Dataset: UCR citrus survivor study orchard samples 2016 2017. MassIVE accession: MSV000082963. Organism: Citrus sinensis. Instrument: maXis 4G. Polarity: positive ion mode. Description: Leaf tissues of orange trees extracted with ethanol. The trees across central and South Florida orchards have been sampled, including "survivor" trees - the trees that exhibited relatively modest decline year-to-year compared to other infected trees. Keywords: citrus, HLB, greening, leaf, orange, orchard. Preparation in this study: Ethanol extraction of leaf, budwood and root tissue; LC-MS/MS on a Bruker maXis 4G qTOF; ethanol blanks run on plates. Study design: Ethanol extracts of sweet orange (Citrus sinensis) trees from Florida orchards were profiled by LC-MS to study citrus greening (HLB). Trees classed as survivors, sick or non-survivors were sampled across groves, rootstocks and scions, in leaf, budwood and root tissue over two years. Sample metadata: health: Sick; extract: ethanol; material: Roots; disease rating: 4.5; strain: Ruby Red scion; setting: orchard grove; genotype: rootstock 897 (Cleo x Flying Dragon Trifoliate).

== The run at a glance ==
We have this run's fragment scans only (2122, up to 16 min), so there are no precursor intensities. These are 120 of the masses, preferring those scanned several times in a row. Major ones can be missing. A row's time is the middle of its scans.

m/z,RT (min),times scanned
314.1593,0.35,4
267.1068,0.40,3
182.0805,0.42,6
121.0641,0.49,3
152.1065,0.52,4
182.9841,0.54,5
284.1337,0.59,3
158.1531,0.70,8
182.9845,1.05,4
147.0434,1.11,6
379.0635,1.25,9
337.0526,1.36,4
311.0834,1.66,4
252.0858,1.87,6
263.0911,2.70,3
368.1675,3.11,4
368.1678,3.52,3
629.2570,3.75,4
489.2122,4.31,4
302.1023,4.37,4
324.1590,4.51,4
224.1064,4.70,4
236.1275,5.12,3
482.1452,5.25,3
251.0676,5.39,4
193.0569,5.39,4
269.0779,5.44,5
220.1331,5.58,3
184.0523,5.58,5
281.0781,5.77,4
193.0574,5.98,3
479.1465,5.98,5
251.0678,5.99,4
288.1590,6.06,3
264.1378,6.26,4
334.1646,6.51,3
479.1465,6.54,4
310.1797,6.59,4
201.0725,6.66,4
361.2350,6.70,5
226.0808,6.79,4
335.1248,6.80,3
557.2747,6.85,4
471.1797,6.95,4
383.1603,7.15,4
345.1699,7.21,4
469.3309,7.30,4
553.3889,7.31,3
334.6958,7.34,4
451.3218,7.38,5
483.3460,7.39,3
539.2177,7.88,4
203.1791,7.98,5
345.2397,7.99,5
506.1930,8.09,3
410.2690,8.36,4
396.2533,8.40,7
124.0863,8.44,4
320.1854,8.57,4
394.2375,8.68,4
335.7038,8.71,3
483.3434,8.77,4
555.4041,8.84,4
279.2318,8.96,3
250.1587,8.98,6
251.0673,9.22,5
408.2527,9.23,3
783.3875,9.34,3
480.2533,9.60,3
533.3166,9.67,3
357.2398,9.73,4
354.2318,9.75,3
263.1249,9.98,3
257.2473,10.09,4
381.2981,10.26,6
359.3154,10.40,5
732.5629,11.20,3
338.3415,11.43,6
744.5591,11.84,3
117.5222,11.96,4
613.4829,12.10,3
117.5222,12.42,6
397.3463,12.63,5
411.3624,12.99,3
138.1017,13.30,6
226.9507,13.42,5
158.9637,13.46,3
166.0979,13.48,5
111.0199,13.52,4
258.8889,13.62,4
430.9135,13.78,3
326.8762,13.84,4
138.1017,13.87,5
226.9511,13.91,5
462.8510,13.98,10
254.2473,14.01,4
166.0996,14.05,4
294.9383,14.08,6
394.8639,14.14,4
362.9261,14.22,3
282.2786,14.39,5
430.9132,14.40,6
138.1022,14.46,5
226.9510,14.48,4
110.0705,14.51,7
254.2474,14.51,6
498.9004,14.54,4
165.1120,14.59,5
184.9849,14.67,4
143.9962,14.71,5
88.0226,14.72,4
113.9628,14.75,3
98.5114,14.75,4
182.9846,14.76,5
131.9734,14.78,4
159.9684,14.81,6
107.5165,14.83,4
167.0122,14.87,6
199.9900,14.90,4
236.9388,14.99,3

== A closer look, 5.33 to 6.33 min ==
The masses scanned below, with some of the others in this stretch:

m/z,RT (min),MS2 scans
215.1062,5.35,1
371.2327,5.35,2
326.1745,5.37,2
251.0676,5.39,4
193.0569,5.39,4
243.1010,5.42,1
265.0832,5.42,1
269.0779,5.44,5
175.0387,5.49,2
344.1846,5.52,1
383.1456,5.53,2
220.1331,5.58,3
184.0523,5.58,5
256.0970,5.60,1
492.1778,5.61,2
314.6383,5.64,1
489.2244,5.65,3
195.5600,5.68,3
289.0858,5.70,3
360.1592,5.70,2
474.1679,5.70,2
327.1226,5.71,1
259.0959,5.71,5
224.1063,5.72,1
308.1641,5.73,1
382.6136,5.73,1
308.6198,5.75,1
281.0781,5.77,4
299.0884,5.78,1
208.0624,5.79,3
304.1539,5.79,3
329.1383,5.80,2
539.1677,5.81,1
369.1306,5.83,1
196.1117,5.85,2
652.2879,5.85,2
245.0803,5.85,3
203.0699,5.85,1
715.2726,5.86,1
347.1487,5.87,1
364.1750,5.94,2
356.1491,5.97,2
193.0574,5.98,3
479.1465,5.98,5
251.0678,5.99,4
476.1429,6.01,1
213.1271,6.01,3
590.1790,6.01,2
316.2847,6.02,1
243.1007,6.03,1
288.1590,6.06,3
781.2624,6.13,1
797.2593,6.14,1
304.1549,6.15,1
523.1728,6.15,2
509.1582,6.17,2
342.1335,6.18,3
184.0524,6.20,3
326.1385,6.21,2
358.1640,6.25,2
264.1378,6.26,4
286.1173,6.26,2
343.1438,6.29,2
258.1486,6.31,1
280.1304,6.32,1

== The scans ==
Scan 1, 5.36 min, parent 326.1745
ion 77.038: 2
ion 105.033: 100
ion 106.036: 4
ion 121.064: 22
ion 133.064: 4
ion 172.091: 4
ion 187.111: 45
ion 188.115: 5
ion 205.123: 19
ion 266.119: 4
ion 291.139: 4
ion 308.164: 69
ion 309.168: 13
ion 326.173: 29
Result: Ion formula C20H24NO3+; adduct and structure open.
Peak assignments: 326.173: precursor; 308.164: C20H22NO2+ loss of H2O; 205.123: C13H17O2+; 187.111: C13H15O+; 121.064: C8H9O+; 105.033: C7H5O+

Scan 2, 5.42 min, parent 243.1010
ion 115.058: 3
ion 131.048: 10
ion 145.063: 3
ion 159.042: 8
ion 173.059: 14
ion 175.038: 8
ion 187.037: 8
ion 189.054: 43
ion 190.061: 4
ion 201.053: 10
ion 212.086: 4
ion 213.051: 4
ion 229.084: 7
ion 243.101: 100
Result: Ion formula C15H15O3+; adduct and structure open. Likely class: Coumarins and derivatives.
Peak assignments: 243.101: precursor; 229.084: C14H13O3+ loss of CH2; 201.053: C12H9O3+ loss of C3H6; 189.054: C11H9O3+ loss of C4H6; 187.037: C11H7O3+ loss of C4H8; 175.038: C10H7O3+ loss of C5H8; 173.059: C11H9O2+ loss of C4H6O; 145.063: C10H9O+ loss of C5H6O2; 131.048: C9H7O+

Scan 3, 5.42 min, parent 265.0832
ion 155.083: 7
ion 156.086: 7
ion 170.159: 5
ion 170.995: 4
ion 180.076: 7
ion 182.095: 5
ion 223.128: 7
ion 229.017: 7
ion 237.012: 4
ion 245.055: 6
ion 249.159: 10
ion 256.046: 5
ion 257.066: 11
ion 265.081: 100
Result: Ion formula C15H14NaO3+; adduct and structure open. This ion alone may not settle the call.

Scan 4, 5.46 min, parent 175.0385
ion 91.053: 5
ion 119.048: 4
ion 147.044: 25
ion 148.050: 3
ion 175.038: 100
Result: Ion formula C10H7O3+; adduct and structure open.
Peak assignments: 175.038: precursor; 147.044: C9H7O2+ loss of CO; 119.048: C8H7O+ loss of C2O2; 91.053: C7H7+ loss of C3O3

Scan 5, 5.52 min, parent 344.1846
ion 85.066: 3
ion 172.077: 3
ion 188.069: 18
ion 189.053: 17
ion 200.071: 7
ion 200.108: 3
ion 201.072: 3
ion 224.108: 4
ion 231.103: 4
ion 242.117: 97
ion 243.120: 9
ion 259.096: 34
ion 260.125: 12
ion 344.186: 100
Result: Ion formula C20H26NO4+; adduct and structure open. Likely class: Quinolines and derivatives.
Peak assignments: 344.186: precursor; 260.125: C15H18NO3+ loss of C5H8O; 259.096: C15H15O4+ loss of C5H11N; 242.117: C15H16NO2+; 200.071: C12H10NO2+; 189.053: C11H9O3+; 188.069: C11H10NO2+

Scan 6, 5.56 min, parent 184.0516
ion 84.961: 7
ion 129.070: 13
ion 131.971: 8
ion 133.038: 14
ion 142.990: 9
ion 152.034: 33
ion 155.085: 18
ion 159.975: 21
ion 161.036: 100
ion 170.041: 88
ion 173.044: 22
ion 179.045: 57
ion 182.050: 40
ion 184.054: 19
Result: No confident match or formula.

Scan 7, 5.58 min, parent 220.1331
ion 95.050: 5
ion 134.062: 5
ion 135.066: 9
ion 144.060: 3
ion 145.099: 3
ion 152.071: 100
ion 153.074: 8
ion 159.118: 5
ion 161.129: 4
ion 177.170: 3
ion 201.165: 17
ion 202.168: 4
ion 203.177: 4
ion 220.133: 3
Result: Ion formula C13H18NO2+; adduct and structure open. A better scan would help confirm this.
Peak assignments: 220.133: precursor; 152.071: C8H10NO2+ loss of C5H8; 95.050: C6H7O+

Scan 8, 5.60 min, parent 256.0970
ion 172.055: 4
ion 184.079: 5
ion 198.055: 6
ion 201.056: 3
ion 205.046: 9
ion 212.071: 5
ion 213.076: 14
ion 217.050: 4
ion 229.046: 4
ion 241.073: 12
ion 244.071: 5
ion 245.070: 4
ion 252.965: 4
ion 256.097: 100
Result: Tentative composition C15H14NO3+.

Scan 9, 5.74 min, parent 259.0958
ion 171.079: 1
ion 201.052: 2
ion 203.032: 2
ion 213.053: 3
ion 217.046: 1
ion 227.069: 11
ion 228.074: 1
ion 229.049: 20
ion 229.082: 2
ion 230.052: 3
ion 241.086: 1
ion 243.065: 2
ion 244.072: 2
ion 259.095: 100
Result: Ion formula C15H15O4+; adduct and structure open.
Peak assignments: 259.095: precursor; 243.065: C14H11O4+ loss of CH4; 241.086: C15H13O3+ loss of H2O; 229.049: C13H9O4+ loss of C2H6; 227.069: C14H11O3+ loss of CH4O; 213.053: C13H9O3+ loss of C2H6O; 203.032: C11H7O4+ loss of C4H8; 201.052: C12H9O3+ loss of C3H6O; 171.079: C12H11O+ loss of C3H4O3

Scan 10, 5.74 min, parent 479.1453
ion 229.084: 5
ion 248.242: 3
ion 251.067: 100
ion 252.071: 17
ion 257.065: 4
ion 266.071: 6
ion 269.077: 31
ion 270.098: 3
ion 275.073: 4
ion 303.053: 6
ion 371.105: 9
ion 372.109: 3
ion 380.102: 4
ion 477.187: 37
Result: Ion formula C28H24NaO6+; adduct and structure open.
Peak assignments: 269.077: C14H14NaO4+

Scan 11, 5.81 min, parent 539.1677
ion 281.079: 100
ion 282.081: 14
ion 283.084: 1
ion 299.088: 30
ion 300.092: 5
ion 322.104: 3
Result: Ion formula C30H28NaO8+; adduct and structure open.

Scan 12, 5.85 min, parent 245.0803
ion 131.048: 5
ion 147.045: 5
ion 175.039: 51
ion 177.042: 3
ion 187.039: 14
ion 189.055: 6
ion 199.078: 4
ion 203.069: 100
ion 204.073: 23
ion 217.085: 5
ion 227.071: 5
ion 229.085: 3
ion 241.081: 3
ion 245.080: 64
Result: Ion formula C14H13O4+; adduct and structure open. Likely class: Coumarins and derivatives. May be an in-source fragment.
Peak assignments: 245.080: precursor; 227.071: C14H11O3+ loss of H2O; 217.085: C13H13O3+ loss of CO; 203.069: C12H11O3+ loss of C2H2O; 189.055: C11H9O3+ loss of C3H4O; 187.039: C11H7O3+ loss of C3H6O; 175.039: C10H7O3+ loss of C4H6O; 131.048: C9H7O+

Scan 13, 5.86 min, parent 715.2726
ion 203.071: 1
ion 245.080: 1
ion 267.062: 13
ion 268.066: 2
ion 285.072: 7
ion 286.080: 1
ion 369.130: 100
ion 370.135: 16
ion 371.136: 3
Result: Ion formula C38H44NaO12+; adduct and structure open. Likely class: Coumarins and derivatives.

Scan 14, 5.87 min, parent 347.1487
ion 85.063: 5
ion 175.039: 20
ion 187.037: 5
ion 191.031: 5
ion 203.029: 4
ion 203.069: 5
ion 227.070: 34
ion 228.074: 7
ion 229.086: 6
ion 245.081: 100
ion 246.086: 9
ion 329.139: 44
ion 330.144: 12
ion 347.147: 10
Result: C19H23O6+; most likely C19H22O6 as [M+H]+. No structure assigned. Likely class: Coumarins and derivatives.
Structure candidates for C19H22O6 [M+H]+, most likely first: CC(C)CC(=O)OC1C(O)c2c(ccc3ccc(=O)oc23)OC1(C)C (47%); CCC(C)C(=O)OC1C(O)c2c(ccc3ccc(=O)oc23)OC1(C)C (8%); CC(C)CC(=O)OC1c2c(ccc3ccc(=O)oc23)OC(C)(C)C1O (3%); not listed (42%)
Peak assignments: 347.147: precursor; 329.139: C19H21O5+ loss of H2O; 245.081: C14H13O4+; 229.086: C14H13O3+; 227.070: C14H11O3+; 203.069: C12H11O3+; 187.037: C11H7O3+; 175.039: C10H7O3+

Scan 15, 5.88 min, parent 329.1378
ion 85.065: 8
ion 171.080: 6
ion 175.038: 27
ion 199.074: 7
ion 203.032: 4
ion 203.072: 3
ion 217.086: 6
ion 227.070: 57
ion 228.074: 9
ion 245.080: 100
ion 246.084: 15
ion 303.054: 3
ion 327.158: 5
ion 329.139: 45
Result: Elutes with scan 14, and together they fit one molecule, C19H22O6, as [M+H]+ there and [M+H-H2O]+ here. So this ion is probably C19H21O5+.
Structure candidates for C19H22O6 [M+H-H2O]+, most likely first: CC(C)CC(=O)OC1C(O)c2c(ccc3ccc(=O)oc23)OC1(C)C (13%); not listed (87%)
Peak assignments: 329.139: precursor; 245.080: C14H13O4+ loss of C5H8O; 227.070: C14H11O3+; 217.086: C13H13O3+; 199.074: C13H11O2+; 175.038: C10H7O3+; 171.080: C12H11O+; 85.065: C5H9O+

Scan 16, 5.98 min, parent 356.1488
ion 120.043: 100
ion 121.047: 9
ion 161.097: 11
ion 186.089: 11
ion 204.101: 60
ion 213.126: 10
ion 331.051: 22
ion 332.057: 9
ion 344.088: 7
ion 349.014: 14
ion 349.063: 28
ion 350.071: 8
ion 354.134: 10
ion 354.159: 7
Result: Tentative composition C20H22NO5+.
Peak assignments: 213.126: C15H17O+; 204.101: C12H14NO2+; 186.089: C12H12NO+; 120.043: C7H6NO+

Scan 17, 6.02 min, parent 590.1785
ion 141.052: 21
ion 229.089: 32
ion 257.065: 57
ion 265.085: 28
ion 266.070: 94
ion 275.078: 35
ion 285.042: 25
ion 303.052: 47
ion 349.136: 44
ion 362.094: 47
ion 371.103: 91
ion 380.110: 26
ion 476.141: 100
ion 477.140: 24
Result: Losses from the precursor: C12H20O10 to 266.070.

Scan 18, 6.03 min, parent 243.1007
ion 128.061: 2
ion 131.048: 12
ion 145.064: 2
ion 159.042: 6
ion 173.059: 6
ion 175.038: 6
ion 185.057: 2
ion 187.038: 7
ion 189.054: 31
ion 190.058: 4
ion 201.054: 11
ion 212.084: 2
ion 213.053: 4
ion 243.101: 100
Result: Ion formula C15H15O3+; adduct and structure open. Likely class: Coumarins and derivatives.
Peak assignments: 243.101: precursor; 213.053: C13H9O3+ loss of C2H6; 201.054: C12H9O3+ loss of C3H6; 189.054: C11H9O3+ loss of C4H6; 187.038: C11H7O3+ loss of C4H8; 185.057: C12H9O2+ loss of C3H6O; 175.038: C10H7O3+ loss of C5H8; 173.059: C11H9O2+ loss of C4H6O; 159.042: C10H7O2+ loss of C5H8O; 145.064: C10H9O+ loss of C5H6O2; 131.048: C9H7O+

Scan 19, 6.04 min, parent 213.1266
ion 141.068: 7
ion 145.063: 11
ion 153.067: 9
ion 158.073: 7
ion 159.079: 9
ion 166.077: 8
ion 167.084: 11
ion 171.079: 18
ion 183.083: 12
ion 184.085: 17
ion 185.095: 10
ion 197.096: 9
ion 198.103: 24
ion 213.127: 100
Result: Ion formula C15H17O+; adduct and structure open.
Peak assignments: 213.127: precursor; 197.096: C14H13O+ loss of CH4; 185.095: C13H13O+ loss of C2H4; 171.079: C12H11O+ loss of C3H6; 167.084: C13H11+ loss of C2H6O; 159.079: C11H11O+ loss of C4H6; 145.063: C10H9O+ loss of C5H8; 141.068: C11H9+ loss of C4H8O

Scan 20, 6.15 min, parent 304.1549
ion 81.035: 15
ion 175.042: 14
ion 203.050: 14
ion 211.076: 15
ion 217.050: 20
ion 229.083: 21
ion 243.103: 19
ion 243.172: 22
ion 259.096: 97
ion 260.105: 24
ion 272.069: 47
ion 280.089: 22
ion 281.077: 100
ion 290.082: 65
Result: Tentative composition C17H22NO4+. A better scan would help confirm this. Much of the strong signal is not assigned to this ion.

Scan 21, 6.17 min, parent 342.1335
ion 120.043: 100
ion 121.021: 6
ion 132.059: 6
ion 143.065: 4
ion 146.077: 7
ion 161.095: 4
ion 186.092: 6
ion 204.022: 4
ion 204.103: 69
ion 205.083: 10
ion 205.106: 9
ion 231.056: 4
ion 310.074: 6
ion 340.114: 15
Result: C19H20NO5+; most likely C19H19NO5 as [M+H]+. No structure assigned.
Peak assignments: 204.103: C12H14NO2+; 161.095: C11H13O+; 120.043: C7H6NO+

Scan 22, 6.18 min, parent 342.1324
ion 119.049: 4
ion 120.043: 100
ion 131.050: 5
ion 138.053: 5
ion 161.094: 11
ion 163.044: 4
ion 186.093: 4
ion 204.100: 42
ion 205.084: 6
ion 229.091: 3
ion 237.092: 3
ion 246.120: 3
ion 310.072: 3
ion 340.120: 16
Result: C19H20NO5+; most likely C19H19NO5 as [M+H]+. No structure assigned. A better scan would help confirm this.
Peak assignments: 205.084: C12H13O3+; 204.100: C12H14NO2+; 138.053: C7H8NO2+; 131.050: C9H7O+; 120.043: C7H6NO+; 119.049: C8H7O+

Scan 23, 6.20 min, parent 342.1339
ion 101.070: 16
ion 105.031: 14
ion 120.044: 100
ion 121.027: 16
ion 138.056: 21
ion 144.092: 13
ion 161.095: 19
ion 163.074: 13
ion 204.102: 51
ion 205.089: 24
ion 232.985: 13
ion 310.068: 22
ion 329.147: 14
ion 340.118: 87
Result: Tentative composition C19H20NO5+.
Peak assignments: 204.102: C12H14NO2+; 163.074: C10H11O2+; 161.095: C11H13O+; 121.027: C7H5O2+; 120.044: C7H6NO+

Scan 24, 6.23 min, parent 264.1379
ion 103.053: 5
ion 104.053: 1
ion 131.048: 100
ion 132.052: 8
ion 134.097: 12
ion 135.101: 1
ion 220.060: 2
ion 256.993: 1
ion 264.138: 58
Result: C18H18NO+; most likely C18H17NO as [M+H]+. No structure assigned.
Structure candidates for C18H17NO [M+H]+, most likely first: N-methyl-3-phenyl-N-[(Z)-2-phenylethenyl]prop-2-enamide, CN(C=Cc1ccccc1)C(=O)C=Cc1ccccc1 (49%); not listed (51%)
Peak assignments: 264.138: precursor; 134.097: C9H12N+; 131.048: C9H7O+; 103.053: C8H7+

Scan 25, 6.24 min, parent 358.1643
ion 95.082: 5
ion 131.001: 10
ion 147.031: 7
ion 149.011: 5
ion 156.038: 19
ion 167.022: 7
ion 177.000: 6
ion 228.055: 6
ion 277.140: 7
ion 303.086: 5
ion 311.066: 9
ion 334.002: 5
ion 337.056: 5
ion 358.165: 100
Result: Tentative composition C20H24NO5+. A better scan would help confirm this.

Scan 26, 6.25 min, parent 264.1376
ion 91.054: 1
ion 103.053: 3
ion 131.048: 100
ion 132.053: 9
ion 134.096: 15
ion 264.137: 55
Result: C18H18NO+; most likely C18H17NO as [M+H]+. No structure assigned.
Structure candidates for C18H17NO [M+H]+, most likely first: N-methyl-3-phenyl-N-[(Z)-2-phenylethenyl]prop-2-enamide, CN(C=Cc1ccccc1)C(=O)C=Cc1ccccc1 (49%); not listed (51%)
Peak assignments: 264.137: precursor; 134.096: C9H12N+; 131.048: C9H7O+

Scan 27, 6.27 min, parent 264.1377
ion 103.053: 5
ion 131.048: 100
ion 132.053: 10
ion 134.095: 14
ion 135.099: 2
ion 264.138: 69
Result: C18H18NO+; most likely C18H17NO as [M+H]+. No structure assigned.
Structure candidates for C18H17NO [M+H]+, most likely first: N-methyl-3-phenyl-N-[(Z)-2-phenylethenyl]prop-2-enamide, CN(C=Cc1ccccc1)C(=O)C=Cc1ccccc1 (49%); not listed (51%)
Peak assignments: 264.138: precursor; 134.095: C9H12N+; 131.048: C9H7O+; 103.053: C8H7+

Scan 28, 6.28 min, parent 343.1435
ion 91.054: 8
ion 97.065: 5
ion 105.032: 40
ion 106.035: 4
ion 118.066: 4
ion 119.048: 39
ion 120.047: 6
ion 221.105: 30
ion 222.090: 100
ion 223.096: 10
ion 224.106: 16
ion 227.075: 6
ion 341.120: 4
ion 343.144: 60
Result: Formula candidates: C14H23N4O4S+, score 0.21. Low-mass fragments fit 91.054 C7H7+.

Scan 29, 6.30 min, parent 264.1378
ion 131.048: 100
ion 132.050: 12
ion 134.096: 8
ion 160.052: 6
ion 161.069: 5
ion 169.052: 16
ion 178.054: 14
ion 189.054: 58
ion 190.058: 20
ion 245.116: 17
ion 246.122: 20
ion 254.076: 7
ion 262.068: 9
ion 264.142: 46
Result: Tentative composition C18H18NO+.

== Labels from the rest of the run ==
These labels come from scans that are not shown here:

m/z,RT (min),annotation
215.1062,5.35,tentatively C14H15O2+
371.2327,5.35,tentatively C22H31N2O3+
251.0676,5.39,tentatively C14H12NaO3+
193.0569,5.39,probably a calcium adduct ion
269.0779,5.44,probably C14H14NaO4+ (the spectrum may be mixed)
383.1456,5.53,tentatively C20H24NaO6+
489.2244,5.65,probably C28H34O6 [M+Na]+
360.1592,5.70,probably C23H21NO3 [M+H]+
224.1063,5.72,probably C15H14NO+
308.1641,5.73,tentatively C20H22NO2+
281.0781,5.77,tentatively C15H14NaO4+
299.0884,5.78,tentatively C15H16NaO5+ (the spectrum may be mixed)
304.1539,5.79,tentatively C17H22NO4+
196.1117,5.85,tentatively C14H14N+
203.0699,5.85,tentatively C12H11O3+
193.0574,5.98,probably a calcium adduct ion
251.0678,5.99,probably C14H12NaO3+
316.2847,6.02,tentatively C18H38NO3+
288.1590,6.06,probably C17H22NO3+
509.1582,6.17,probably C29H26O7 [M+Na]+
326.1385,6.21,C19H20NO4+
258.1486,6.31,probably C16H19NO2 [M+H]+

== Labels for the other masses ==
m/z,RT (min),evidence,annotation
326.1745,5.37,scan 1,C20H24NO3+
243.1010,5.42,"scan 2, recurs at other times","C15H15O3+ (perhaps background, or a peak's tail)"
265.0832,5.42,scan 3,probably C15H14NaO3+
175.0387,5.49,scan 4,C10H7O3+
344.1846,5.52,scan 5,C20H26NO4+
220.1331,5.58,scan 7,probably C13H18NO2+
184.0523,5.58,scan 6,not assigned
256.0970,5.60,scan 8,tentatively C15H14NO3+
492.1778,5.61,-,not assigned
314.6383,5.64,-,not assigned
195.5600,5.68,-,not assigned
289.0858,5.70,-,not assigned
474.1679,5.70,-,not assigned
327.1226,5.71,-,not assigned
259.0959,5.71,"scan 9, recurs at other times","C15H15O4+ (perhaps background, or a peak's tail)"
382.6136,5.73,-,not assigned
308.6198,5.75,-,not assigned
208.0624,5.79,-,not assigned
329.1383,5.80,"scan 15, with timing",probably [M+H-H2O]+ of the molecule that gives 347.1487 (C19H22O6)
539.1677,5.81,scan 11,C30H28NaO8+
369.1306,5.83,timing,probably [M+Na]+ of the molecule that gives 347.1487 (C19H22O6)
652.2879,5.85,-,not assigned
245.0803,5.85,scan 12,C14H13O4+
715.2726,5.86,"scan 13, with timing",probably [2M+Na]+ of the molecule that gives 347.1487 (C19H22O6)
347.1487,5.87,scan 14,probably C19H22O6 [M+H]+
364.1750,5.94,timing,probably [M+NH4]+ of the molecule that gives 347.1487 (C19H22O6)
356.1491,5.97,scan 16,tentatively C20H22NO5+
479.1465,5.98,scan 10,C28H24NaO6+
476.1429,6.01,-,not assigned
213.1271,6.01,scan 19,C15H17O+
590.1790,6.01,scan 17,not assigned
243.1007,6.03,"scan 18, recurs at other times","C15H15O3+ (perhaps background, or a peak's tail)"
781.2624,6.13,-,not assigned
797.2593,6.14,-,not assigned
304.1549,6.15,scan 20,tentatively C17H22NO4+ (the spectrum may be mixed)
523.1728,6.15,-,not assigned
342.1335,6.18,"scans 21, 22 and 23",probably C19H19NO5 [M+H]+
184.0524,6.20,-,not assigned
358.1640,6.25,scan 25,tentatively C20H24NO5+
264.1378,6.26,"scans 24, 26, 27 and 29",probably C18H17NO [M+H]+
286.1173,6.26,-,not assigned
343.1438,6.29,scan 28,not assigned
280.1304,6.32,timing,probably [M+Na]+ of the molecule that gives 258.1486 (C16H19NO2)

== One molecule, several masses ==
- At 5.87 min, 5 masses probably come from one molecule, C19H22O6: 347.1487 [M+H]+, 369.1306 [M+Na]+, 364.1750 [M+NH4]+, 329.1383 [M+H-H2O]+ and 715.2726 [2M+Na]+.
- At 6.31 min, 2 masses probably come from one molecule, C16H19NO2: 258.1486 [M+H]+ and 280.1304 [M+Na]+.